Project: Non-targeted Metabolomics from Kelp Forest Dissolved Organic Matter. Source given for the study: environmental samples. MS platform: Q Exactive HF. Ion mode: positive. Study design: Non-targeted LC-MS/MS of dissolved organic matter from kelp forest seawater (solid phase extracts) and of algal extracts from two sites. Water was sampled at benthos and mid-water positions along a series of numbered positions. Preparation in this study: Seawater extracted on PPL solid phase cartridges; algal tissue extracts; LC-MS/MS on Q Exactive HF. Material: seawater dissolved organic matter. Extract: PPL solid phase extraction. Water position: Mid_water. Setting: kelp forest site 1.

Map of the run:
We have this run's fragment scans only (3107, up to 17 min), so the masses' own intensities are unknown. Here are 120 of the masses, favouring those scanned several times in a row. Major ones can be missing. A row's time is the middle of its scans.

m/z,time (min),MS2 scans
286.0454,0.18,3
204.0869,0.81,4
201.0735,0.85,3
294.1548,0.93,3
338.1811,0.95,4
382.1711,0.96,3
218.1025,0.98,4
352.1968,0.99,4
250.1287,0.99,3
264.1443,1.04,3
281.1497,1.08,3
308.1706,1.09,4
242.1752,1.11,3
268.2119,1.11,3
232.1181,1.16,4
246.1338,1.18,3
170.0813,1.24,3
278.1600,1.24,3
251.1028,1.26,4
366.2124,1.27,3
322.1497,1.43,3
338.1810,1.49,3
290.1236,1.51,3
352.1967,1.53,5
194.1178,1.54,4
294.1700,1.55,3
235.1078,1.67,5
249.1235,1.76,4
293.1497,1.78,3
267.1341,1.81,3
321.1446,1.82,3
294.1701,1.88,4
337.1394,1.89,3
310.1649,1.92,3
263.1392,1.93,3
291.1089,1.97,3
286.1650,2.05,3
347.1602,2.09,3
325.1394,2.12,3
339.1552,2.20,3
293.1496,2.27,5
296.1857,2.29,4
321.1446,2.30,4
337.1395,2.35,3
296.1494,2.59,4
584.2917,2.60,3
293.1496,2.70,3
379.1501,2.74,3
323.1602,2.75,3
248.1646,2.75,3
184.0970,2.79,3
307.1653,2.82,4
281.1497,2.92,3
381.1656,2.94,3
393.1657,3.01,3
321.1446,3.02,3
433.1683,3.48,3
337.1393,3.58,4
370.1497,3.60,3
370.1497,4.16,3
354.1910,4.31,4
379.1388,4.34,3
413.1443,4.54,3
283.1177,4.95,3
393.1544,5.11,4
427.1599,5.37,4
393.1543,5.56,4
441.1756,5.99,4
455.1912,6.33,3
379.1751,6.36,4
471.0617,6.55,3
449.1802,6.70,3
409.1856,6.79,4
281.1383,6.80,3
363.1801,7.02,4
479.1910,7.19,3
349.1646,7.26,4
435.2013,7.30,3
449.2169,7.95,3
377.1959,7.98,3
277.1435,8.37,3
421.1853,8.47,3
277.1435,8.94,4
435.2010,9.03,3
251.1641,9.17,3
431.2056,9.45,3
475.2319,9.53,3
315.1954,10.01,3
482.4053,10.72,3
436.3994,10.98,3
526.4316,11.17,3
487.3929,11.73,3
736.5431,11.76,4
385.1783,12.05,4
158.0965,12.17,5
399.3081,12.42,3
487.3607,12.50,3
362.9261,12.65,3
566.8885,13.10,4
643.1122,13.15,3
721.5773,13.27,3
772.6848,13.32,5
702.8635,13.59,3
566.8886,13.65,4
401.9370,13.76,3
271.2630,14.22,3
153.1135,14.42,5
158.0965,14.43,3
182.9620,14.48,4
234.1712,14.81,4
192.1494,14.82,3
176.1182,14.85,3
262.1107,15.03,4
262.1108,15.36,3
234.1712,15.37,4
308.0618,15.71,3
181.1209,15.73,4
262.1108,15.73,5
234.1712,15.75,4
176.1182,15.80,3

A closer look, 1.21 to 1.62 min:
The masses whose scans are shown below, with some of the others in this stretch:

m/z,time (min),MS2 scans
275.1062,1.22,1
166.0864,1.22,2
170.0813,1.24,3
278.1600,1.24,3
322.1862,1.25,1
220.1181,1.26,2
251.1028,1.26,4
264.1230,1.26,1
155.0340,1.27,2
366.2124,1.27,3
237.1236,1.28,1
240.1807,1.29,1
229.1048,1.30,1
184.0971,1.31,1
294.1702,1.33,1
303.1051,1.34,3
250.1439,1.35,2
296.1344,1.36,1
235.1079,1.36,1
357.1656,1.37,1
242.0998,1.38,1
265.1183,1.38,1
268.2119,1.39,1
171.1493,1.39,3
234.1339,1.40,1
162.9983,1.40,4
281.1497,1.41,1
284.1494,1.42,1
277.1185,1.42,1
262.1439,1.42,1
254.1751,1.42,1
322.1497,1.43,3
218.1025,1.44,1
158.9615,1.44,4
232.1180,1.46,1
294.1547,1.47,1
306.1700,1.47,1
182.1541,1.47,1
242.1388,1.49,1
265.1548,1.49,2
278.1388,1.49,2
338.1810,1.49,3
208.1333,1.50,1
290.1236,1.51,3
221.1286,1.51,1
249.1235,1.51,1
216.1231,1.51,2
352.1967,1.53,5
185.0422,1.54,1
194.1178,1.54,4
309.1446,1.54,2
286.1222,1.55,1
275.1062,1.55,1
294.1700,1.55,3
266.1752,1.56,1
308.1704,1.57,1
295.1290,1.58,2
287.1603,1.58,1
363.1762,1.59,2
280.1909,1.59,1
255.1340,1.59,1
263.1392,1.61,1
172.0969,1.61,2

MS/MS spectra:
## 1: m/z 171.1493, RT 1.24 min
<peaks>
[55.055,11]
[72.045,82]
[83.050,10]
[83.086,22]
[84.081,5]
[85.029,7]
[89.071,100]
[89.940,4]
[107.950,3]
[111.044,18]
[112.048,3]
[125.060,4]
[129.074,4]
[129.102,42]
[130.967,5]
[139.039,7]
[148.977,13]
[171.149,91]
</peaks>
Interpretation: [M+H]+ of C9H18N2O; best candidate, uncertain: 3-Cyclohexyl-1,1-dimethylurea, CN(C)C(=O)NC1CCCCC1. (p = 0.61).
Assigned peaks: 55.055 = C4H7+; 72.045 = C3H6NO+ (C6H13N lost); 83.050 = C5H7O+ (C4H12N2 lost); 83.086 = C6H11+ (C3H8N2O lost); 84.081 = C5H10N+ (C4H9NO lost); 89.071 = C3H9N2O+ (C6H10 lost); 129.102 = C6H13N2O+ (C3H6 lost); 171.149 = C9H19N2O+ precursor
Chance of each structure for C9H18N2O [M+H]+: 3-Cyclohexyl-1,1-dimethylurea, CN(C)C(=O)NC1CCCCC1 61%; none of these 39%

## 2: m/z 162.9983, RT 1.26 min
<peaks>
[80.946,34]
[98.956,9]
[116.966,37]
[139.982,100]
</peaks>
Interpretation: Likely inorganic or metal-containing ion. (p = 0.80)

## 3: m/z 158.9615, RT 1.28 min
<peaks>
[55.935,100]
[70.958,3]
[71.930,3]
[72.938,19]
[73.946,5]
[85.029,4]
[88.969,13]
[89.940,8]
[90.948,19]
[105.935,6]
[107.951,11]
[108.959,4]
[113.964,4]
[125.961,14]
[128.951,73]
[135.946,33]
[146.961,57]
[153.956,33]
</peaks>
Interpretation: Likely salt cluster ion. (p = 0.80)

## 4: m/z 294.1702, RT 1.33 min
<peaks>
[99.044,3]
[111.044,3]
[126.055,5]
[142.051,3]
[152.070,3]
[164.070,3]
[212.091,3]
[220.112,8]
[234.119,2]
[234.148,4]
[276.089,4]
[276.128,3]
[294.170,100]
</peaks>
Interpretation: Tentative composition C16H24NO4+.

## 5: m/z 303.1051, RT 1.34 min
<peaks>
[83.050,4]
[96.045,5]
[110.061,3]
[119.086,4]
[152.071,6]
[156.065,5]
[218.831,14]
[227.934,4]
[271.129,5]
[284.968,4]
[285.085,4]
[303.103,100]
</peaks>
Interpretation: By mass alone: 156.065 C7H10NO3+, 152.071 C8H10NO2+, 119.086 C9H11+, 96.045 C5H6NO+, 83.050 C5H7O+. No confident formula. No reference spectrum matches.

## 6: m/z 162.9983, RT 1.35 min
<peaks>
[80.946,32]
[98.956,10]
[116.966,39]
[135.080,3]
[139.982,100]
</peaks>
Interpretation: Likely inorganic or metal-containing ion. (p = 0.80)

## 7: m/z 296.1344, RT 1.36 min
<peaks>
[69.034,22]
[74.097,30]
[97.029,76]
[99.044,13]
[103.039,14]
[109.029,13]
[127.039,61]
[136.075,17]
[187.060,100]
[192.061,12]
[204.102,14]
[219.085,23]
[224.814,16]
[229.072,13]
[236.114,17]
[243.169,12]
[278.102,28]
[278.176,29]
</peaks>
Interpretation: Ion formula C11H22NO8+; adduct and structure open. (p = 1.00).
Assigned peaks: 69.034 = C4H5O+; 97.029 = C5H5O2+; 99.044 = C5H7O2+; 103.039 = C4H7O3+; 109.029 = C6H5O2+; 127.039 = C6H7O3+; 187.060 = C8H11O5+; 229.072 = C10H13O6+; 236.114 = C9H18NO6+ (C2H4O2 lost)

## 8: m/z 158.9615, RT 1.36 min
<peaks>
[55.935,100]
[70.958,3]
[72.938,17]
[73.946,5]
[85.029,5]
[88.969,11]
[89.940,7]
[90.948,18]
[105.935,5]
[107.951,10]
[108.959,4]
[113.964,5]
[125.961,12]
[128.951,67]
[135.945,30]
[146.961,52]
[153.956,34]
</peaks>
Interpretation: Likely salt cluster ion. (p = 0.80)

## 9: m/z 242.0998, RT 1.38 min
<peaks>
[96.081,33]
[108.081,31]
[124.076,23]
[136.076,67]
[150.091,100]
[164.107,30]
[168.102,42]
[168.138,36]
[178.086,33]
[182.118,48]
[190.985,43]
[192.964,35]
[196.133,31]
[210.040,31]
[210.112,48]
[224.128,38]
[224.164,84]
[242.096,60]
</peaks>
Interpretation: Ion formula C9H17NNaO5+; adduct and structure open. This ion alone may not settle the call.

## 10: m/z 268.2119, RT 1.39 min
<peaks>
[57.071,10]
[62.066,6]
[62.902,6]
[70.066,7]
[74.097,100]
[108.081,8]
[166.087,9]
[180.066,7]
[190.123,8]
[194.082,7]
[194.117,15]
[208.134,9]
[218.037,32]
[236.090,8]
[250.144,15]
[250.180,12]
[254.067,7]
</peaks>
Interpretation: By mass alone: 74.097 C4H12N+. No confident formula. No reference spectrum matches.

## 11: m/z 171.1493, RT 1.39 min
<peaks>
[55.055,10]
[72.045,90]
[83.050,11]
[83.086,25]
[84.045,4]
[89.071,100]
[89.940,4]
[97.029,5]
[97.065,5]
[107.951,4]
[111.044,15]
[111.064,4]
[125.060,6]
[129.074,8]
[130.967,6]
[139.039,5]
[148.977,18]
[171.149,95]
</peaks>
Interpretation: [M+H]+ of C9H18N2O; best candidate, uncertain: 3-Cyclohexyl-1,1-dimethylurea, CN(C)C(=O)NC1CCCCC1. (p = 0.51).
Assigned peaks: 55.055 = C4H7+; 72.045 = C3H6NO+ (C6H13N lost); 83.050 = C5H7O+ (C4H12N2 lost); 83.086 = C6H11+ (C3H8N2O lost); 84.045 = C4H6NO+ (C5H13N lost); 89.071 = C3H9N2O+ (C6H10 lost); 97.065 = C6H9O+ (C3H10N2 lost); 171.149 = C9H19N2O+ precursor
Chance of each structure for C9H18N2O [M+H]+: 3-Cyclohexyl-1,1-dimethylurea, CN(C)C(=O)NC1CCCCC1 51%; none of these 49%

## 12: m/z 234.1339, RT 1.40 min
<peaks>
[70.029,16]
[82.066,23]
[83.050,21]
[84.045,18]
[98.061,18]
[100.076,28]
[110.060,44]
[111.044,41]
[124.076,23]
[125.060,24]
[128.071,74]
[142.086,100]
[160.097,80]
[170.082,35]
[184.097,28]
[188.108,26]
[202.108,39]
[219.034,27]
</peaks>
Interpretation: Likely formula C10H19NO5 ([M+H]+, ion C10H20NO5+). (p = 0.95).
Assigned peaks: 70.029 = C3H4NO+; 82.066 = C5H8N+; 83.050 = C5H7O+; 84.045 = C4H6NO+; 98.061 = C5H8NO+; 100.076 = C5H10NO+; 110.060 = C6H8NO+; 111.044 = C6H7O2+; 124.076 = C7H10NO+; 125.060 = C7H9O2+; 128.071 = C6H10NO2+; 142.086 = C7H12NO2+ (C3H8O3 lost); 160.097 = C7H14NO3+ (C3H6O2 lost); 170.082 = C8H12NO3+; 184.097 = C9H14NO3+; 202.108 = C9H16NO4+ (CH4O lost)

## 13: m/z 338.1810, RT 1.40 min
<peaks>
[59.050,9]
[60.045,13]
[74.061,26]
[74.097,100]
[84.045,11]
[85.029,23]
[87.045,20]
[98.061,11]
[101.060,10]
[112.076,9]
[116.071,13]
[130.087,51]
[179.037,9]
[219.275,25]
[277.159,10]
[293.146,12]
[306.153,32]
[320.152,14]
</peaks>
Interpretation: Likely formula C14H27NO8 ([M+H]+, ion C14H28NO8+). (p = 0.84).
Assigned peaks: 59.050 = C3H7O+; 60.045 = C2H6NO+; 74.061 = C3H8NO+; 74.097 = C4H12N+; 84.045 = C4H6NO+; 85.029 = C4H5O2+; 87.045 = C4H7O2+; 98.061 = C5H8NO+; 101.060 = C5H9O2+; 112.076 = C6H10NO+; 116.071 = C5H10NO2+; 130.087 = C6H12NO2+

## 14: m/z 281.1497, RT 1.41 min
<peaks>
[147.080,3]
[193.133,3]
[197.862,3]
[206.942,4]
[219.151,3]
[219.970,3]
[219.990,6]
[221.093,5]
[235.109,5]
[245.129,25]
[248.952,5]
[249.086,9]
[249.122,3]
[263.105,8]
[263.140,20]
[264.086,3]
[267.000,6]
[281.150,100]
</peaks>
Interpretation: Likely formula C14H20N2O4 ([M+H]+, ion C14H21N2O4+). A better scan would help confirm this. (p = 0.76).
Assigned peaks: 147.080 = C10H11O+; 193.133 = C11H17N2O+ (C3H4O3 lost); 221.093 = C11H13N2O3+ (C3H8O lost); 235.109 = C12H15N2O3+ (C2H6O lost); 245.129 = C14H17N2O2+ (2 H2O lost); 263.140 = C14H19N2O3+ (H2O lost); 281.150 = C14H21N2O4+ precursor

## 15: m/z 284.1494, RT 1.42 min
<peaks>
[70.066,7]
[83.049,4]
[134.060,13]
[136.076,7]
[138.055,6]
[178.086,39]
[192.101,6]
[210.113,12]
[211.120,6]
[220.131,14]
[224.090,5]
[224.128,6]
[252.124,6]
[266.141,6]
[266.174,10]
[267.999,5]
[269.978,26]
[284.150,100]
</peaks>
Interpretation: Tentative composition C14H22NO5+. (p = 0.80).
Assigned peaks: 70.066 = C4H8N+; 83.049 = C5H7O+; 134.060 = C8H8NO+; 136.076 = C8H10NO+; 138.055 = C7H8NO2+; 178.086 = C10H12NO2+; 210.113 = C11H16NO3+ (C3H6O2 lost); 211.120 = C11H17NO3+•; 224.128 = C12H18NO3+ (C2H4O2 lost); 252.124 = C13H18NO4+ (CH4O lost); 284.150 = C14H22NO5+ precursor

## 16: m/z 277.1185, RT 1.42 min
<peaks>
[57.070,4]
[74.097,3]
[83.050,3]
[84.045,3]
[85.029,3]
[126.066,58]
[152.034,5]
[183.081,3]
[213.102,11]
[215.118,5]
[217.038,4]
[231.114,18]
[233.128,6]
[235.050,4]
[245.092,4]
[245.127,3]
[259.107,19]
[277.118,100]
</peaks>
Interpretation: Tentative composition C14H17N2O4+. Possibly formed in the source.

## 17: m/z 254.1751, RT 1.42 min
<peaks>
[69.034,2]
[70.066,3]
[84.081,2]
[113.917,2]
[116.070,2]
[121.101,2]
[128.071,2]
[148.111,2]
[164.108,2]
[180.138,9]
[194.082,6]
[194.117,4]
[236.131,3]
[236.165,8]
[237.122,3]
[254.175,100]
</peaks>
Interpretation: Tentative composition C14H24NO3+. (p = 0.85).
Assigned peaks: 69.034 = C4H5O+; 70.066 = C4H8N+; 84.081 = C5H10N+; 116.070 = C5H10NO2+; 121.101 = C9H13+; 128.071 = C6H10NO2+; 148.111 = C10H14N+; 164.108 = C10H14NO+ (C4H10O2 lost); 180.138 = C11H18NO+ (C3H6O2 lost); 194.117 = C11H16NO2+ (C3H8O lost); 236.165 = C14H22NO2+ (H2O lost); 254.175 = C14H24NO3+ precursor
Chance of each structure for C14H23NO3 [M+H]+: 1-(2,5-dimethoxyphenyl)-2-(propan-2-ylamino)propan-1-ol, COc1ccc(OC)c(C(O)C(C)NC(C)C)c1 17%; CCOC(=O)CN=C1CC2CC(C1(C)O)C2(C)C 5%; none of these 78%

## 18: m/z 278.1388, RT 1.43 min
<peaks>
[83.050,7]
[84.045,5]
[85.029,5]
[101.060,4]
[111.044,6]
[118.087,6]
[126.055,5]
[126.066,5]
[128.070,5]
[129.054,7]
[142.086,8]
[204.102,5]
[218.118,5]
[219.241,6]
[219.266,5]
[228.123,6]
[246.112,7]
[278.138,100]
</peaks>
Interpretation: Ion formula C15H20NO4+; adduct and structure open. (p = 0.93).
Assigned peaks: 83.050 = C5H7O+; 84.045 = C4H6NO+; 85.029 = C4H5O2+; 101.060 = C5H9O2+; 111.044 = C6H7O2+; 118.087 = C5H12NO2+; 126.055 = C6H8NO2+; 128.070 = C6H10NO2+; 129.054 = C6H9O3+; 142.086 = C7H12NO2+; 204.102 = C12H14NO2+ (C3H6O2 lost); 218.118 = C13H16NO2+ (C2H4O2 lost); 228.123 = C11H18NO4+ (C4H2 lost); 246.112 = C14H16NO3+ (CH4O lost); 278.138 = C15H20NO4+ precursor

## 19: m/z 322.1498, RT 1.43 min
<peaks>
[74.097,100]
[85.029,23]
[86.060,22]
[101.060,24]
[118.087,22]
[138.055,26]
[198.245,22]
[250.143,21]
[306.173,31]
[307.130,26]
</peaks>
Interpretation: Likely formula C13H23NO8 ([M+H]+, ion C13H24NO8+). (p = 0.89). Likely class: Organooxygen compounds. A better scan would help confirm this.
Assigned peaks: 74.097 = C4H12N+; 85.029 = C4H5O2+; 86.060 = C4H8NO+; 101.060 = C5H9O2+; 118.087 = C5H12NO2+; 138.055 = C7H8NO2+

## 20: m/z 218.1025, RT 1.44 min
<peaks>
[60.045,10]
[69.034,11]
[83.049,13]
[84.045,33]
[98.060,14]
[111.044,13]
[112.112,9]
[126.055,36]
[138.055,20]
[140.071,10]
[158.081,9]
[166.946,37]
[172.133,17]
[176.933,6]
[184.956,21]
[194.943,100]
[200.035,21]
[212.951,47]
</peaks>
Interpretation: Ion formula C9H16NO5+; adduct and structure open.

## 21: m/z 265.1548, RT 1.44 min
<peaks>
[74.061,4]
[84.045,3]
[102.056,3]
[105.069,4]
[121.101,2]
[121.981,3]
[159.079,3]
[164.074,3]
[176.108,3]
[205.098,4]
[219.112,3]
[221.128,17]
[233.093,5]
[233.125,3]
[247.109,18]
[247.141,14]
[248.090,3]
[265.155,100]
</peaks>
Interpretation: Likely formula C14H20N2O3 ([M+H]+, ion C14H21N2O3+).

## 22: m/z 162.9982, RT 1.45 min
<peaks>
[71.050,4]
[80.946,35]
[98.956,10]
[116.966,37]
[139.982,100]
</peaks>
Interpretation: Likely inorganic or metal-containing ion. (p = 0.80)

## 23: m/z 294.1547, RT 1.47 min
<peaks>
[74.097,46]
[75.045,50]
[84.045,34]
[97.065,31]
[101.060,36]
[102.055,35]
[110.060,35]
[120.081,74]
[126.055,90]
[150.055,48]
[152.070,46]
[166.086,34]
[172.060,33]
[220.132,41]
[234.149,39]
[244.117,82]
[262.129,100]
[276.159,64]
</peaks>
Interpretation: Tentative composition C12H24NO7+. (p = 0.81).
Assigned peaks: 74.097 = C4H12N+; 75.045 = C3H7O2+; 84.045 = C4H6NO+; 97.065 = C6H9O+; 101.060 = C5H9O2+; 102.055 = C4H8NO2+; 110.060 = C6H8NO+; 120.081 = C8H10N+; 126.055 = C6H8NO2+; 150.055 = C8H8NO2+; 152.070 = C8H10NO2+; 166.086 = C9H12NO2+; 262.129 = C11H20NO6+ (CH4O lost)
Chance of each structure for C12H23NO7 [M+H]+: COC1OC(C)C(NC(=O)C(O)CCO)C(O)C1OC 20%; COC1OC(CO)C(O)C(O)C1CC1NCC(O)C1O 10%; COC1OC(C)C(NC(=O)C(O)CCO)C(OC)C1O 6%; none of these 64%

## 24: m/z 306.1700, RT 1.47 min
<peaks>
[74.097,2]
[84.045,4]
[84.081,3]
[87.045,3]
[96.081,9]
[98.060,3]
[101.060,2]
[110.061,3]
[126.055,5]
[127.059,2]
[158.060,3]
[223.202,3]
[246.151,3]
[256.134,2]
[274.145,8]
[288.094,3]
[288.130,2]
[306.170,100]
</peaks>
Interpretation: Tentative composition C17H24NO4+. (p = 0.79).
Assigned peaks: 74.097 = C4H12N+; 84.045 = C4H6NO+; 84.081 = C5H10N+; 87.045 = C4H7O2+; 96.081 = C6H10N+; 98.060 = C5H8NO+; 101.060 = C5H9O2+; 110.061 = C6H8NO+; 126.055 = C6H8NO2+; 158.060 = C10H8NO+; 256.134 = C16H18NO2+; 274.145 = C16H20NO3+ (CH4O lost); 306.170 = C17H24NO4+ precursor

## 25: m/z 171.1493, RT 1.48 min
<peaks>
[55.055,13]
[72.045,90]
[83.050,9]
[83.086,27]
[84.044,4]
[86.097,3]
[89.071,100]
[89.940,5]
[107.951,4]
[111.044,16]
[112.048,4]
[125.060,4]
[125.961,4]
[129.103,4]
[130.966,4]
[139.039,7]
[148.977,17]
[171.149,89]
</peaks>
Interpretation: [M+H]+ of C9H18N2O; best candidate, uncertain: 3-Cyclohexyl-1,1-dimethylurea, CN(C)C(=O)NC1CCCCC1. (p = 0.52).
Assigned peaks: 55.055 = C4H7+; 72.045 = C3H6NO+ (C6H13N lost); 83.050 = C5H7O+ (C4H12N2 lost); 83.086 = C6H11+ (C3H8N2O lost); 89.071 = C3H9N2O+ (C6H10 lost); 129.103 = C6H13N2O+ (C3H6 lost); 171.149 = C9H19N2O+ precursor
Chance of each structure for C9H18N2O [M+H]+: 3-Cyclohexyl-1,1-dimethylurea, CN(C)C(=O)NC1CCCCC1 52%; none of these 48%

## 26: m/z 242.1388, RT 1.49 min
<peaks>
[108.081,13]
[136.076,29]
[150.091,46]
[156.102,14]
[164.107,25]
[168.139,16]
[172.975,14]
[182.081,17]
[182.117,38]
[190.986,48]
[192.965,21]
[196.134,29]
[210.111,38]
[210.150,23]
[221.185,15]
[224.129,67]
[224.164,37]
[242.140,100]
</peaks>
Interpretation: Likely formula C12H19NO4 ([M+H]+, ion C12H20NO4+). (p = 0.84).
Assigned peaks: 108.081 = C7H10N+; 136.076 = C8H10NO+; 150.091 = C9H12NO+ (C3H8O3 lost); 156.102 = C8H14NO2+ (C4H6O2 lost); 164.107 = C10H14NO+ (C2H6O3 lost); 168.139 = C10H18NO+ (C2H2O3 lost); 182.081 = C9H12NO3+ (C3H8O lost); 182.117 = C10H16NO2+ (C2H4O2 lost); 196.134 = C11H18NO2+ (CH2O2 lost); 224.129 = C12H18NO3+ (H2O lost); 242.140 = C12H20NO4+ precursor

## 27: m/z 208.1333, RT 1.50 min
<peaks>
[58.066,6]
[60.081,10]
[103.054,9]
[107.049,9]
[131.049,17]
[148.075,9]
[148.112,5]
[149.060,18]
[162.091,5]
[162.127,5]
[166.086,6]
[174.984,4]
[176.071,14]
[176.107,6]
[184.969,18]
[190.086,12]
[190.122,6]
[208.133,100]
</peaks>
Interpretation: Ion formula C12H18NO2+; adduct and structure open. (p = 1.00).
Assigned peaks: 58.066 = C3H8N+; 60.081 = C3H10N+; 103.054 = C8H7+; 107.049 = C7H7O+; 131.049 = C9H7O+; 148.075 = C9H10NO+ (C3H8O lost); 148.112 = C10H14N+ (C2H4O2 lost); 149.060 = C9H9O2+ (C3H9N lost); 162.091 = C10H12NO+ (C2H6O lost); 162.127 = C11H16N+ (CH2O2 lost); 166.086 = C9H12NO2+ (C3H6 lost); 176.107 = C11H14NO+ (CH4O lost); 190.122 = C12H16NO+ (H2O lost); 208.133 = C12H18NO2+ precursor

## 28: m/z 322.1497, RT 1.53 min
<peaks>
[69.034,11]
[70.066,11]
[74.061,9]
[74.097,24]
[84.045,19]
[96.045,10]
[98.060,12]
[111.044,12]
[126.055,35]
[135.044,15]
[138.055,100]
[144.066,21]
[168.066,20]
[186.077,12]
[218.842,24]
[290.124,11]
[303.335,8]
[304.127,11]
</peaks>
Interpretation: Likely formula C13H23NO8 ([M+H]+, ion C13H24NO8+). (p = 0.92). Likely class: Organooxygen compounds.
Assigned peaks: 69.034 = C4H5O+; 70.066 = C4H8N+; 74.061 = C3H8NO+; 74.097 = C4H12N+; 84.045 = C4H6NO+; 96.045 = C5H6NO+; 98.060 = C5H8NO+; 111.044 = C6H7O2+; 126.055 = C6H8NO2+; 135.044 = C8H7O2+; 138.055 = C7H8NO2+; 144.066 = C6H10NO3+; 168.066 = C8H10NO3+; 186.077 = C8H12NO4+; 290.124 = C12H20NO7+ (CH4O lost)

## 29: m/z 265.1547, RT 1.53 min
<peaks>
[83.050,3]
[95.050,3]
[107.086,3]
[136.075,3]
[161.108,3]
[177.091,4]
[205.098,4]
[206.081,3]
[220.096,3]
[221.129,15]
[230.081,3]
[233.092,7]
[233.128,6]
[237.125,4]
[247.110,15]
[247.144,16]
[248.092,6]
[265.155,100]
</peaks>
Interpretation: Likely formula C14H20N2O3 ([M+H]+, ion C14H21N2O3+). A better scan would help confirm this. (p = 0.71).
Assigned peaks: 83.050 = C5H7O+; 95.050 = C6H7O+; 107.086 = C8H11+; 136.075 = C8H10NO+; 161.108 = C10H13N2+; 177.091 = C11H13O2+ (C3H8N2O lost); 205.098 = C11H13N2O2+ (C3H8O lost); 206.081 = C11H12NO3+ (C3H9N lost); 220.096 = C12H14NO3+ (C2H7N lost); 221.129 = C12H17N2O2+ (C2H4O lost); 233.128 = C13H17N2O2+ (CH4O lost); 237.125 = C12H17N2O3+ (C2H4 lost); 247.144 = C14H19N2O2+ (H2O lost); 265.155 = C14H21N2O3+ precursor

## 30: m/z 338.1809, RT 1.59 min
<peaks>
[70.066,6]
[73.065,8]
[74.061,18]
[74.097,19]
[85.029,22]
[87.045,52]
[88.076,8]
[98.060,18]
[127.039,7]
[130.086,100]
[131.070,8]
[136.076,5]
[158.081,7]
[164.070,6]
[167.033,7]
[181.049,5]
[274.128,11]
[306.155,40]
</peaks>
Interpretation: Likely formula C14H27NO8 ([M+H]+, ion C14H28NO8+). (p = 0.82).
Assigned peaks: 70.066 = C4H8N+; 73.065 = C4H9O+; 74.061 = C3H8NO+; 74.097 = C4H12N+; 85.029 = C4H5O2+; 87.045 = C4H7O2+; 88.076 = C4H10NO+; 98.060 = C5H8NO+; 127.039 = C6H7O3+; 130.086 = C6H12NO2+; 131.070 = C6H11O3+; 136.076 = C8H10NO+; 158.081 = C7H12NO3+; 167.033 = C8H7O4+; 181.049 = C9H9O4+; 306.155 = C13H24NO7+ (CH4O lost)

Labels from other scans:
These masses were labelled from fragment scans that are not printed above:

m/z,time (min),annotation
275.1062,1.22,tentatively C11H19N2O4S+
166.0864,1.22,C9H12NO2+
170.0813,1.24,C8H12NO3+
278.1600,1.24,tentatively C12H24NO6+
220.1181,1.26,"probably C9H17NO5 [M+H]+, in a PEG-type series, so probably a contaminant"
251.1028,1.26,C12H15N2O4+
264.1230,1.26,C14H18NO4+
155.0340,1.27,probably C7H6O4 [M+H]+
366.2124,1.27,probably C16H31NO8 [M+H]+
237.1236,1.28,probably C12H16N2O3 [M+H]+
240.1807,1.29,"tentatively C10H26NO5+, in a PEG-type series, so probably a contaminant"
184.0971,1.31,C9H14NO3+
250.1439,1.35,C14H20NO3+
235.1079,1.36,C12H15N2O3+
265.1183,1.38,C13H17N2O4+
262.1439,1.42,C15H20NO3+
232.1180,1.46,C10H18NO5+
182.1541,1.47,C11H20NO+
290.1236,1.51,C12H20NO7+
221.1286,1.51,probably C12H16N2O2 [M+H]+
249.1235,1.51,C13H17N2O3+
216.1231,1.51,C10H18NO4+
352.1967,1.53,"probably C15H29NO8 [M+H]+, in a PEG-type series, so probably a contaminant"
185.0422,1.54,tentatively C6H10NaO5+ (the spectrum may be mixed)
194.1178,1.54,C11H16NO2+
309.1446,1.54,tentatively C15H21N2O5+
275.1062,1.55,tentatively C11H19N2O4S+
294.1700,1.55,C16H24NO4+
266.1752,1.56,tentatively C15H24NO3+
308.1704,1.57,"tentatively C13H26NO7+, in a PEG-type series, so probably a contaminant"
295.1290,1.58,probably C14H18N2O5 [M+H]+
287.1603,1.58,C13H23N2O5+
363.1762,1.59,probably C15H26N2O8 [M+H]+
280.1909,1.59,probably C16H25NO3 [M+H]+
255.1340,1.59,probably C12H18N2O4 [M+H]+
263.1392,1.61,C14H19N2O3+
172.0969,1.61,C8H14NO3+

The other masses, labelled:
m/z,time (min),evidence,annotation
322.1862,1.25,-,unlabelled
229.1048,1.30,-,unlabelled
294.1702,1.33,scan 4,tentatively C16H24NO4+
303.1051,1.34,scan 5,unlabelled
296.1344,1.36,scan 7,C11H22NO8+
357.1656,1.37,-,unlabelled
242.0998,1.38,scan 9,probably C9H17NNaO5+
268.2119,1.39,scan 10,unlabelled
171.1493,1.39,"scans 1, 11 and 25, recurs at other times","tentatively 3-Cyclohexyl-1,1-dimethylurea, C9H18N2O [M+H]+ (perhaps background, or a peak's tail)"
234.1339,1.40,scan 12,probably C10H19NO5 [M+H]+
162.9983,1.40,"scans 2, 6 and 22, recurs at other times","probably an inorganic or metal-containing ion (perhaps background, or a peak's tail)"
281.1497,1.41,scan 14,probably C14H20N2O4 [M+H]+
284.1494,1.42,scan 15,tentatively C14H22NO5+
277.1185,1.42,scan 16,tentatively C14H17N2O4+
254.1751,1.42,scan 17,tentatively C14H24NO3+
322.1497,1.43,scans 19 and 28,probably C13H23NO8 [M+H]+
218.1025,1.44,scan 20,probably C9H16NO5+
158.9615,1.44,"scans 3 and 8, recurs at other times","probably a salt cluster ion (perhaps background, or a peak's tail)"
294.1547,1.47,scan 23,tentatively C12H24NO7+
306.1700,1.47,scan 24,tentatively C17H24NO4+
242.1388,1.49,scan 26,probably C12H19NO4 [M+H]+
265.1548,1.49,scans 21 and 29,probably C14H20N2O3 [M+H]+
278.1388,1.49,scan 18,C15H20NO4+
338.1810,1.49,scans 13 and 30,probably C14H27NO8 [M+H]+
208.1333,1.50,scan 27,C12H18NO2+
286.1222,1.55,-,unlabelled